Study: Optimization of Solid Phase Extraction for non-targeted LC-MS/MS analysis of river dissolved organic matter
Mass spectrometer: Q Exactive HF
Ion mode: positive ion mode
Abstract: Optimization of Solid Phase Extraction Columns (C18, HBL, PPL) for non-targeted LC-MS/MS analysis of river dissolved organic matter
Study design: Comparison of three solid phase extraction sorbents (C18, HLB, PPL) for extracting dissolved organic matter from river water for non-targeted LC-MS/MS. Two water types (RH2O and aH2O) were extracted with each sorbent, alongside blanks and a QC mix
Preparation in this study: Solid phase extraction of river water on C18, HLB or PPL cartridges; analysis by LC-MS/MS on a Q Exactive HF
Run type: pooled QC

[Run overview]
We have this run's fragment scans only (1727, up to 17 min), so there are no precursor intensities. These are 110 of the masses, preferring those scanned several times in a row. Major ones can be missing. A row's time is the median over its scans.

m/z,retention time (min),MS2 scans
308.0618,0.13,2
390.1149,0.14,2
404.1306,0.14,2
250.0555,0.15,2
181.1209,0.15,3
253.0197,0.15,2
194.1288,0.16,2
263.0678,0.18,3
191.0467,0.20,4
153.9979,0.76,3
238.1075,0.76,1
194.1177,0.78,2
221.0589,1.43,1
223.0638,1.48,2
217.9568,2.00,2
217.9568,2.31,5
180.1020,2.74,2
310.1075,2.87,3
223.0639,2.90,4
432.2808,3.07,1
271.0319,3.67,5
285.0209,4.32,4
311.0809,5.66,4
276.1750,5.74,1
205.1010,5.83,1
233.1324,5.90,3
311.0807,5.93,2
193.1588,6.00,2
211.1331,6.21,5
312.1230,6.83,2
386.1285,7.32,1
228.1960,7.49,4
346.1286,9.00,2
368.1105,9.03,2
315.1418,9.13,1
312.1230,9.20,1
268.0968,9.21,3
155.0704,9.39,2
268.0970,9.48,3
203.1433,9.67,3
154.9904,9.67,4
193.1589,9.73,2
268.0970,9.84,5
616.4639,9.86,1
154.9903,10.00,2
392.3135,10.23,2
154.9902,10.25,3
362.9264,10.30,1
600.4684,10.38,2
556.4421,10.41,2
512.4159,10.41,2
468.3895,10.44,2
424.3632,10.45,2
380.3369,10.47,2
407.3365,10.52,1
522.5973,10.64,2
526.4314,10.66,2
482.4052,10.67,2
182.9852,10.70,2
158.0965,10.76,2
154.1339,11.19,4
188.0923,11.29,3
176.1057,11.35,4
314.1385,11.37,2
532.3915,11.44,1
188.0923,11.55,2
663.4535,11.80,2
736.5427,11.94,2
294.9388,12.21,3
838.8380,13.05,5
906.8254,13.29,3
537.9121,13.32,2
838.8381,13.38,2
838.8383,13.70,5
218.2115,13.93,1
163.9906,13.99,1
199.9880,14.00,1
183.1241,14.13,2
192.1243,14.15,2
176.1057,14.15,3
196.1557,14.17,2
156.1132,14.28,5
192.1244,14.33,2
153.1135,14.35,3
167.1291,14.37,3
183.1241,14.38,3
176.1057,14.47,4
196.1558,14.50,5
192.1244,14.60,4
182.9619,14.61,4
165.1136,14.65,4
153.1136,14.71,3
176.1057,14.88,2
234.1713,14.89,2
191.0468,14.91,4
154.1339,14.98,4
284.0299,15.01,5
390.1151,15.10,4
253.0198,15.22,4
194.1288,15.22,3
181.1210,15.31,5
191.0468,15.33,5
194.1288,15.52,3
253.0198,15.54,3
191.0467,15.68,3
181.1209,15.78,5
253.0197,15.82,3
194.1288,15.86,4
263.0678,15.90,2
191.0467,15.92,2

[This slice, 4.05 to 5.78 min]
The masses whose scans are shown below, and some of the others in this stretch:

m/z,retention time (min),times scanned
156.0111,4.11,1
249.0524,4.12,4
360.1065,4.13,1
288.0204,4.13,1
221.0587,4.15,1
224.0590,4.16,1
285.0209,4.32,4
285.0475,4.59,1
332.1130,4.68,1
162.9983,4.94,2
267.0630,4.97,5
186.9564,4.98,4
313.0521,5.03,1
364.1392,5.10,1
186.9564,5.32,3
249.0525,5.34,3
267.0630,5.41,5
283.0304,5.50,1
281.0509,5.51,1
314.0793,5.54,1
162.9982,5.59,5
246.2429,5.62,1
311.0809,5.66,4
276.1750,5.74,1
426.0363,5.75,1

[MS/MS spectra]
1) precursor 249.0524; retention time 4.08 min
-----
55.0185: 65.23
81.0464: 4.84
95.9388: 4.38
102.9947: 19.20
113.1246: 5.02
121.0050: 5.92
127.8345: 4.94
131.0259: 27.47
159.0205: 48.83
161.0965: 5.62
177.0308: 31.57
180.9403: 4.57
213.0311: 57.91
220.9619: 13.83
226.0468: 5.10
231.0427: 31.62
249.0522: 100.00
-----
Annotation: Ion formula probably C9H14O6P+. Estimated probability 0.79.
Annotated peaks: m/z 249.0522 precursor; m/z 231.0427 C9H12O5P+ loss of H2O; m/z 213.0311 C9H10O4P+ loss of 2 H2O; m/z 177.0308 C6H10O4P+ loss of C3H4O2; m/z 159.0205 C6H8O3P+ loss of C3H6O3; m/z 121.0050 C3H6O3P+ loss of C6H8O3; m/z 55.0185 C3H3O+ loss of C6H11O5P

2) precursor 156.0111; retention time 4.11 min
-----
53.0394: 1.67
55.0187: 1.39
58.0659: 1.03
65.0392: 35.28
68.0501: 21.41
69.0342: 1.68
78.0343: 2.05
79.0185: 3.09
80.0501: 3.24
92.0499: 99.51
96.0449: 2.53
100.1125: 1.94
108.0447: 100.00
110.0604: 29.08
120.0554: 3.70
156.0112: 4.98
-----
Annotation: Ion formula C6H6NO2S+; adduct and structure open. Estimated probability 1.00.
Annotated peaks: m/z 156.0112 precursor; m/z 108.0447 C6H6NO+ loss of OS; m/z 92.0499 C6H6N+ loss of O2S; m/z 68.0501 C4H6N+ loss of C2O2S; m/z 65.0392 C5H5+ loss of CHNO2S

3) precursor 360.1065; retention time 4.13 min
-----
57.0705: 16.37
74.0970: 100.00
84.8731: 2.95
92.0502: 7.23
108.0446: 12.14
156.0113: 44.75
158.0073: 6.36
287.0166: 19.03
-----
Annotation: By mass alone: 108.0446 C6H6NO+, 92.0502 C6H6N+, 74.0970 C4H12N+, 57.0705 C4H9+.

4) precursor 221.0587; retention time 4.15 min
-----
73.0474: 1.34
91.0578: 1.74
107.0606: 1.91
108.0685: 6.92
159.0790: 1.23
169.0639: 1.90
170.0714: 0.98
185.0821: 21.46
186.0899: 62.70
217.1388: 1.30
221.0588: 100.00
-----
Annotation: C10H10ClN4+; most likely C10H9ClN4 as [M+H]+. No structure assigned. Estimated probability 0.98.
Annotated peaks: m/z 221.0588 precursor; m/z 186.0899 C10H10N4+•; m/z 185.0821 C10H9N4+ loss of HCl; m/z 108.0685 C6H8N2+•
Chance of each structure for C10H9ClN4 [M+H]+: 4-N-(6-chloropyridazin-3-yl)benzene-1,4-diamine, Nc1ccc(Nc2ccc(Cl)nn2)cc1 0.15; 4-N-(5-chloropyrimidin-2-yl)benzene-1,4-diamine, Nc1ccc(Nc2ncc(Cl)cn2)cc1 0.04; Nc1ccc(Nc2nccc(Cl)n2)cc1 (in silico) 0.03; none of these 0.78

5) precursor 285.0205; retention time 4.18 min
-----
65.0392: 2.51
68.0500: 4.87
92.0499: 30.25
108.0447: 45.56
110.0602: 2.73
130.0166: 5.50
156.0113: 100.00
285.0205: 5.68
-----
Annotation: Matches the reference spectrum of Sulfachloropyridazine. Formula C10H9ClN4O2S, ion [M+H]+, structure Nc1ccc(S(=O)(=O)Nc2ccc(Cl)nn2)cc1. (Benzenoids / Benzene and substituted derivatives).
Annotated peaks: m/z 285.0205 precursor; m/z 156.0113 C6H6NO2S+ loss of C4H4ClN3; m/z 130.0166 C4H5ClN3+ loss of C6H5NO2S; m/z 110.0602 C6H8NO+ loss of C4H2ClN3OS; m/z 108.0447 C6H6NO+ loss of C4H4ClN3OS; m/z 92.0499 C6H6N+ loss of C4H4ClN3O2S; m/z 68.0500 C4H6N+; m/z 65.0392 C5H5+

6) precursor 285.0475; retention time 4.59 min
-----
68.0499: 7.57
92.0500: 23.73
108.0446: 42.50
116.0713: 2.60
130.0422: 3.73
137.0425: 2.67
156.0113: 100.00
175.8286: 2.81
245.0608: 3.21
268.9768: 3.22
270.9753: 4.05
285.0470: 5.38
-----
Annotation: Putatively Sulfaethidole (C10H12N4O2S2, [M+H]+): CCc1nnc(NS(=O)(=O)c2ccc(N)cc2)s1. (Benzenoids > Benzene and substituted derivatives).
Annotated peaks: m/z 285.0470 precursor; m/z 156.0113 C6H6NO2S+ loss of C4H7N3S; m/z 108.0446 C6H6NO+ loss of C4H7N3OS2; m/z 92.0500 C6H6N+ loss of C4H7N3O2S2; m/z 68.0499 C4H6N+

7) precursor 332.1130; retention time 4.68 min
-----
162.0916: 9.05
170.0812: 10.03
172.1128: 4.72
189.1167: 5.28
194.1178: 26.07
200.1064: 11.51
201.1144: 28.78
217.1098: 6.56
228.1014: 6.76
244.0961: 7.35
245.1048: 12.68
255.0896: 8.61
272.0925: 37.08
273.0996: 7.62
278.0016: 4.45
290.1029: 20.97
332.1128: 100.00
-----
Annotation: Ion formula probably C17H18NO6+. Estimated probability 0.78.
Annotated peaks: m/z 332.1128 precursor; m/z 290.1029 C15H16NO5+ loss of C2H2O; m/z 273.0996 C15H15NO4+•; m/z 272.0925 C15H14NO4+ loss of C2H4O2; m/z 255.0896 C15H13NO3+•; m/z 245.1048 C14H15NO3+•; m/z 228.1014 C14H14NO2+ loss of C3H4O4; m/z 217.1098 C13H15NO2+•; m/z 201.1144 C13H15NO+•; m/z 200.1064 C13H14NO+ loss of C4H4O5; m/z 172.1128 C12H14N+ loss of C5H4O6; m/z 170.0812 C8H12NO3+ loss of C9H6O3; m/z 162.0916 C10H12NO+ loss of C7H6O5

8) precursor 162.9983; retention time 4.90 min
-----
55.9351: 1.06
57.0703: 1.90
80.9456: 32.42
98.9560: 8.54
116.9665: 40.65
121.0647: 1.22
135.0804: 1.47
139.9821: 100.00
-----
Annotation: Likely inorganic or metal-containing ion. Estimated probability 0.80.

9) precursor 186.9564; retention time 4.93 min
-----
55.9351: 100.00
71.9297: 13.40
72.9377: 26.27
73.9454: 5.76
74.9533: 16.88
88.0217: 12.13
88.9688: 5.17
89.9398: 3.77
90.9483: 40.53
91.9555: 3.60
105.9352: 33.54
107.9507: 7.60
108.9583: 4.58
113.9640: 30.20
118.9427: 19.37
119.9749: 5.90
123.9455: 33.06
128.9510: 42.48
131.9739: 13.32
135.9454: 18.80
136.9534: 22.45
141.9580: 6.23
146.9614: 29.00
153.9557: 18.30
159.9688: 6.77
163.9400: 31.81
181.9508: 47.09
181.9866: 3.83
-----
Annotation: Likely inorganic or metal-containing ion. Estimated probability 0.80.

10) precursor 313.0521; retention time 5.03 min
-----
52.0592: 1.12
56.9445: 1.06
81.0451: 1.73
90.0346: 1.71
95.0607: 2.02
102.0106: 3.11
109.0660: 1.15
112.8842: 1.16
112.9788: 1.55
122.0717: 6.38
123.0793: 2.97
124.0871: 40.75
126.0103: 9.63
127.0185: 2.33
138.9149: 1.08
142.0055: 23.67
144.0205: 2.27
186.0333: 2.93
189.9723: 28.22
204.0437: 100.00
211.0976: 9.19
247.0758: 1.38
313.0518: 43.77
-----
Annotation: Ion formula C12H14ClN4O2S+; adduct and structure open.

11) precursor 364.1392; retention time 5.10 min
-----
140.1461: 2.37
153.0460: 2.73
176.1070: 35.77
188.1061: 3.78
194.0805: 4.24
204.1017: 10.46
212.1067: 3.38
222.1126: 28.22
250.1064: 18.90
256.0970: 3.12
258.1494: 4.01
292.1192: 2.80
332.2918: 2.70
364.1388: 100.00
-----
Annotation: Ion formula C18H22NO7+; adduct and structure open. Estimated probability 0.95.
Annotated peaks: m/z 364.1388 precursor; m/z 292.1192 C15H18NO5+ loss of C3H4O2; m/z 258.1494 C16H20NO2+ loss of C2H2O5; m/z 256.0970 C15H14NO3+ loss of C3H8O4; m/z 222.1126 C12H16NO3+ loss of C6H6O4; m/z 212.1067 C14H14NO+ loss of C4H8O6; m/z 204.1017 C12H14NO2+ loss of C6H8O5; m/z 194.0805 C10H12NO3+ loss of C8H10O4; m/z 176.1070 C11H14NO+ loss of C7H8O6

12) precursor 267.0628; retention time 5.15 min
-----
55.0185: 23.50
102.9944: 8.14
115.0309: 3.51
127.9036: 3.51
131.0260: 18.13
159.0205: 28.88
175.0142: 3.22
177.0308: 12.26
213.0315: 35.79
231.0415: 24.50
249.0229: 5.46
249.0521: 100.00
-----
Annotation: [M+H]+ of C9H15O7P; best candidate, uncertain: 3-[bis(2-carboxyethyl)phosphoryl]propanoic acid, O=C(O)CCP(=O)(CCC(=O)O)CCC(=O)O. Estimated probability 0.55. Likely class: Carboxylic acids and derivatives.
Annotated peaks: m/z 249.0521 C9H14O6P+ loss of H2O; m/z 231.0415 C9H12O5P+ loss of 2 H2O; m/z 213.0315 C9H10O4P+ loss of 3 H2O; m/z 177.0308 C6H10O4P+ loss of C3H6O3; m/z 159.0205 C6H8O3P+ loss of C3H8O4; m/z 55.0185 C3H3O+
Chance of each structure for C9H15O7P [M+H]+: 3-[bis(2-carboxyethyl)phosphoryl]propanoic acid, O=C(O)CCP(=O)(CCC(=O)O)CCC(=O)O 0.55; none of these 0.45

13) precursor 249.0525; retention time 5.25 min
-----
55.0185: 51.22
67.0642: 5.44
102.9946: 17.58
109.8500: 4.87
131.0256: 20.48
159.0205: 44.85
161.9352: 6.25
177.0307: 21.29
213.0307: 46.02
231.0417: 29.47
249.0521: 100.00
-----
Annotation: Ion formula probably C9H14O6P+. Estimated probability 0.79.
Annotated peaks: m/z 249.0521 precursor; m/z 231.0417 C9H12O5P+ loss of H2O; m/z 213.0307 C9H10O4P+ loss of 2 H2O; m/z 177.0307 C6H10O4P+ loss of C3H4O2; m/z 159.0205 C6H8O3P+ loss of C3H6O3; m/z 55.0185 C3H3O+ loss of C6H11O5P

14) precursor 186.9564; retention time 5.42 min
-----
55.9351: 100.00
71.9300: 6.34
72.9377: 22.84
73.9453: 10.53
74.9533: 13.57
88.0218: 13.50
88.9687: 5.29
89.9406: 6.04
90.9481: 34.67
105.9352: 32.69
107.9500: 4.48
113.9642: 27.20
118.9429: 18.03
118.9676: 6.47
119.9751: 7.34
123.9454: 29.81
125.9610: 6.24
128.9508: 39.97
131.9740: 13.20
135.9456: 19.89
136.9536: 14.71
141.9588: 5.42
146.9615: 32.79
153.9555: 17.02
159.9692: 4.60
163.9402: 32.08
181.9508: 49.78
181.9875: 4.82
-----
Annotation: Likely inorganic or metal-containing ion. Estimated probability 0.80.

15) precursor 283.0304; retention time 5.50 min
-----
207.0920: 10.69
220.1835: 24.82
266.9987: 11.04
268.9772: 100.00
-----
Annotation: Likely inorganic or metal-containing ion. This scan alone may not settle the call. Estimated probability 0.78.

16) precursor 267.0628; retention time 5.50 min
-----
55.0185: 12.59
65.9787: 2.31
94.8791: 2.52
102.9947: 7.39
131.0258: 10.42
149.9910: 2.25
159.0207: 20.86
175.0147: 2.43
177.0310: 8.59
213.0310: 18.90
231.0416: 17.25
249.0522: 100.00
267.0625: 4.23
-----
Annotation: [M+H]+ of C9H15O7P; best candidate, uncertain: 3-[bis(2-carboxyethyl)phosphoryl]propanoic acid, O=C(O)CCP(=O)(CCC(=O)O)CCC(=O)O. Estimated probability 0.55. Likely class: Carboxylic acids and derivatives.
Annotated peaks: m/z 267.0625 precursor; m/z 249.0522 C9H14O6P+ loss of H2O; m/z 231.0416 C9H12O5P+ loss of 2 H2O; m/z 213.0310 C9H10O4P+ loss of 3 H2O; m/z 177.0310 C6H10O4P+ loss of C3H6O3; m/z 159.0207 C6H8O3P+ loss of C3H8O4; m/z 55.0185 C3H3O+
Chance of each structure for C9H15O7P [M+H]+: 3-[bis(2-carboxyethyl)phosphoryl]propanoic acid, O=C(O)CCP(=O)(CCC(=O)O)CCC(=O)O 0.55; none of these 0.45

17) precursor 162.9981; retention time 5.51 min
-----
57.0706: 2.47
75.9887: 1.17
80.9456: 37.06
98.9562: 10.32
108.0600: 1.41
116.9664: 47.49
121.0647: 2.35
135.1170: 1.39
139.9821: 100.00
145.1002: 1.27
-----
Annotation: Likely inorganic or metal-containing ion. Estimated probability 0.80.

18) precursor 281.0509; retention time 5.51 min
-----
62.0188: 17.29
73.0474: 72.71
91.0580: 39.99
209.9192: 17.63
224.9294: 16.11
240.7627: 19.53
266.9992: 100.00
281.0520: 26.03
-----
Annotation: Likely siloxane background ion. Estimated probability 0.95.

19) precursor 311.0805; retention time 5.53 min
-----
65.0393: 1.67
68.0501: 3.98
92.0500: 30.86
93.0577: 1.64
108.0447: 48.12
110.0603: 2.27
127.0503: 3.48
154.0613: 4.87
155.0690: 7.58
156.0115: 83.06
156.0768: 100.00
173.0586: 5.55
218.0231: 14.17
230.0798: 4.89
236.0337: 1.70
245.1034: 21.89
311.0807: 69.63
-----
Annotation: Putatively Sulfadimethoxine (C12H14N4O4S, [M+H]+): COc1cc(NS(=O)(=O)c2ccc(N)cc2)nc(OC)n1 The spectrum does not separate it from Sulfadoxine (COc1ncnc(NS(=O)(=O)c2ccc(N)cc2)c1OC). Belongs to Benzenoids > Benzene and substituted derivatives.
Annotated peaks: m/z 311.0807 precursor; m/z 245.1034 C12H13N4O2+ loss of H2O2S; m/z 218.0231 C6H8N3O4S+ loss of C6H7N; m/z 156.0768 C6H10N3O2+ loss of C6H5NO2S; m/z 156.0115 C6H6NO2S+ loss of C6H9N3O2; m/z 154.0613 C6H8N3O2+ loss of C6H7NO2S; m/z 127.0503 C5H7N2O2+ loss of C7H8N2O2S; m/z 110.0603 C6H8NO+; m/z 108.0447 C6H6NO+; m/z 92.0500 C6H6N+; m/z 68.0501 C4H6N+; m/z 65.0393 C5H5+

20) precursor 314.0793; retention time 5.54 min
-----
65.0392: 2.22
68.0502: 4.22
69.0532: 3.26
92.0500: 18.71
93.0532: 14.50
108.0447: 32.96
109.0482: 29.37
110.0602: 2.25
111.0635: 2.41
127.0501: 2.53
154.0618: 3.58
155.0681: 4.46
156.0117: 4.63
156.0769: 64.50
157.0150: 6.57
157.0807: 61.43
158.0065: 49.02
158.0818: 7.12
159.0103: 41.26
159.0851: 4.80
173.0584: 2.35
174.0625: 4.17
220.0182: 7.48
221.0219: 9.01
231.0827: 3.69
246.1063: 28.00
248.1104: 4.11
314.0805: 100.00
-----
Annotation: By mass alone: 156.0769 C6H10N3O2+, 108.0447 C6H6NO+, 92.0500 C6H6N+, 68.0502 C4H6N+.

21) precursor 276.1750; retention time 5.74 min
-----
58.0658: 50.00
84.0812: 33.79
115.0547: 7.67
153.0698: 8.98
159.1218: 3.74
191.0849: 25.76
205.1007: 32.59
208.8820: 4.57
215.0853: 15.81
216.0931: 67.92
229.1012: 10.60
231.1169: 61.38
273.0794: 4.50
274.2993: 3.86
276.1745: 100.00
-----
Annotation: Likely cyclobenzaprine, CN(C)CCC=C1c2ccccc2C=Cc2ccccc21 (C20H21N, [M+H]+). Estimated probability 0.76. Likely class: Dibenzocycloheptenes.
Annotated peaks: m/z 276.1745 precursor; m/z 231.1169 C18H15+ loss of C2H7N; m/z 216.0931 C17H12+•; m/z 205.1007 C16H13+ loss of C4H9N; m/z 191.0849 C15H11+ loss of C5H11N; m/z 153.0698 C12H9+ loss of C8H13N; m/z 115.0547 C9H7+ loss of C11H15N; m/z 84.0812 C5H10N+ loss of C15H12; m/z 58.0658 C3H8N+ dimethyliminium
Chance of each structure for C20H21N [M+H]+: cyclobenzaprine, CN(C)CCC=C1c2ccccc2C=Cc2ccccc21 0.76; none of these 0.24

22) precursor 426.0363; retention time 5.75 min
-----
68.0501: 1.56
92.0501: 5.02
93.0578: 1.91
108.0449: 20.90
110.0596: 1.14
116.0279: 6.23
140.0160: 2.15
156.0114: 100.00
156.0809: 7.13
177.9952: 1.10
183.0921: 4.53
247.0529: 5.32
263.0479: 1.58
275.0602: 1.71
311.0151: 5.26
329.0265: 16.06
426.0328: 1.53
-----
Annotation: C15H16N5O4S3+; most likely C15H15N5O4S3 as [M+H]+. No structure assigned. Estimated probability 1.00. Likely class: Benzene and substituted derivatives.
Annotated peaks: m/z 426.0328 precursor; m/z 329.0265 C10H11N5O4S2+•; m/z 311.0151 C12H11N2O4S2+ loss of C3H5N3S; m/z 156.0809 C11H10N+; m/z 156.0114 C6H6NO2S+; m/z 116.0279 C3H6N3S+; m/z 108.0449 C6H6NO+; m/z 92.0501 C6H6N+
Chance of each structure for C15H15N5O4S3 [M+H]+: Cc1nnc(NS(=O)(=O)c2ccc(NS(=O)(=O)c3ccc(N)cc3)cc2)s1 (in silico) 0.22; none of these 0.78

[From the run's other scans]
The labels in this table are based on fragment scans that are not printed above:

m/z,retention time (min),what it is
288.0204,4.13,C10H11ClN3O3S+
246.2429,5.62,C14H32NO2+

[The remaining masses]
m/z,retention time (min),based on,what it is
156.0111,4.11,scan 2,C6H6NO2S+
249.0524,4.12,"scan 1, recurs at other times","tentatively C9H14O6P+ (perhaps background, or a peak's tail)"
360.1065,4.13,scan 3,unknown
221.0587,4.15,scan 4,probably C10H9ClN4 [M+H]+
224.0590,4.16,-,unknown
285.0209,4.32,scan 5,"putatively Sulfachloropyridazine, C10H9ClN4O2S [M+H]+, often an added standard"
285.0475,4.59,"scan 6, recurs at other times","putatively Sulfaethidole, C10H12N4O2S2 [M+H]+, often an added standard (perhaps background, or a peak's tail)"
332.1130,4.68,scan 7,tentatively C17H18NO6+
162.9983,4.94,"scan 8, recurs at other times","probably an inorganic or metal-containing ion (perhaps background, or a peak's tail)"
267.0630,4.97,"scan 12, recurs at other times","tentatively 3-[bis(2-carboxyethyl)phosphoryl]propanoic acid, C9H15O7P [M+H]+ (perhaps background, or a peak's tail)"
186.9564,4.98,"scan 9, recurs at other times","probably an inorganic or metal-containing ion (perhaps background, or a peak's tail)"
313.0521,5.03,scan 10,probably C12H14ClN4O2S+
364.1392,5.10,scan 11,C18H22NO7+
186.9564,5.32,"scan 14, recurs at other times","probably an inorganic or metal-containing ion (perhaps background, or a peak's tail)"
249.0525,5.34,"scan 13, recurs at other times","tentatively C9H14O6P+ (perhaps background, or a peak's tail)"
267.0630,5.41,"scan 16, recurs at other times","tentatively 3-[bis(2-carboxyethyl)phosphoryl]propanoic acid, C9H15O7P [M+H]+ (perhaps background, or a peak's tail)"
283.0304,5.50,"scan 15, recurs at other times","probably an inorganic or metal-containing ion (perhaps background, or a peak's tail)"
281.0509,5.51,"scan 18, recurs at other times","probably a siloxane background ion (perhaps background, or a peak's tail)"
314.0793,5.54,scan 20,unknown
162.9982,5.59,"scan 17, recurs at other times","probably an inorganic or metal-containing ion (perhaps background, or a peak's tail)"
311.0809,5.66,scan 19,"putatively Sulfadimethoxine or an isomer, C12H14N4O4S [M+H]+, often an added standard"
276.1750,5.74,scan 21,"likely cyclobenzaprine, C20H21N [M+H]+"
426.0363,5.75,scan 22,probably C15H15N5O4S3 [M+H]+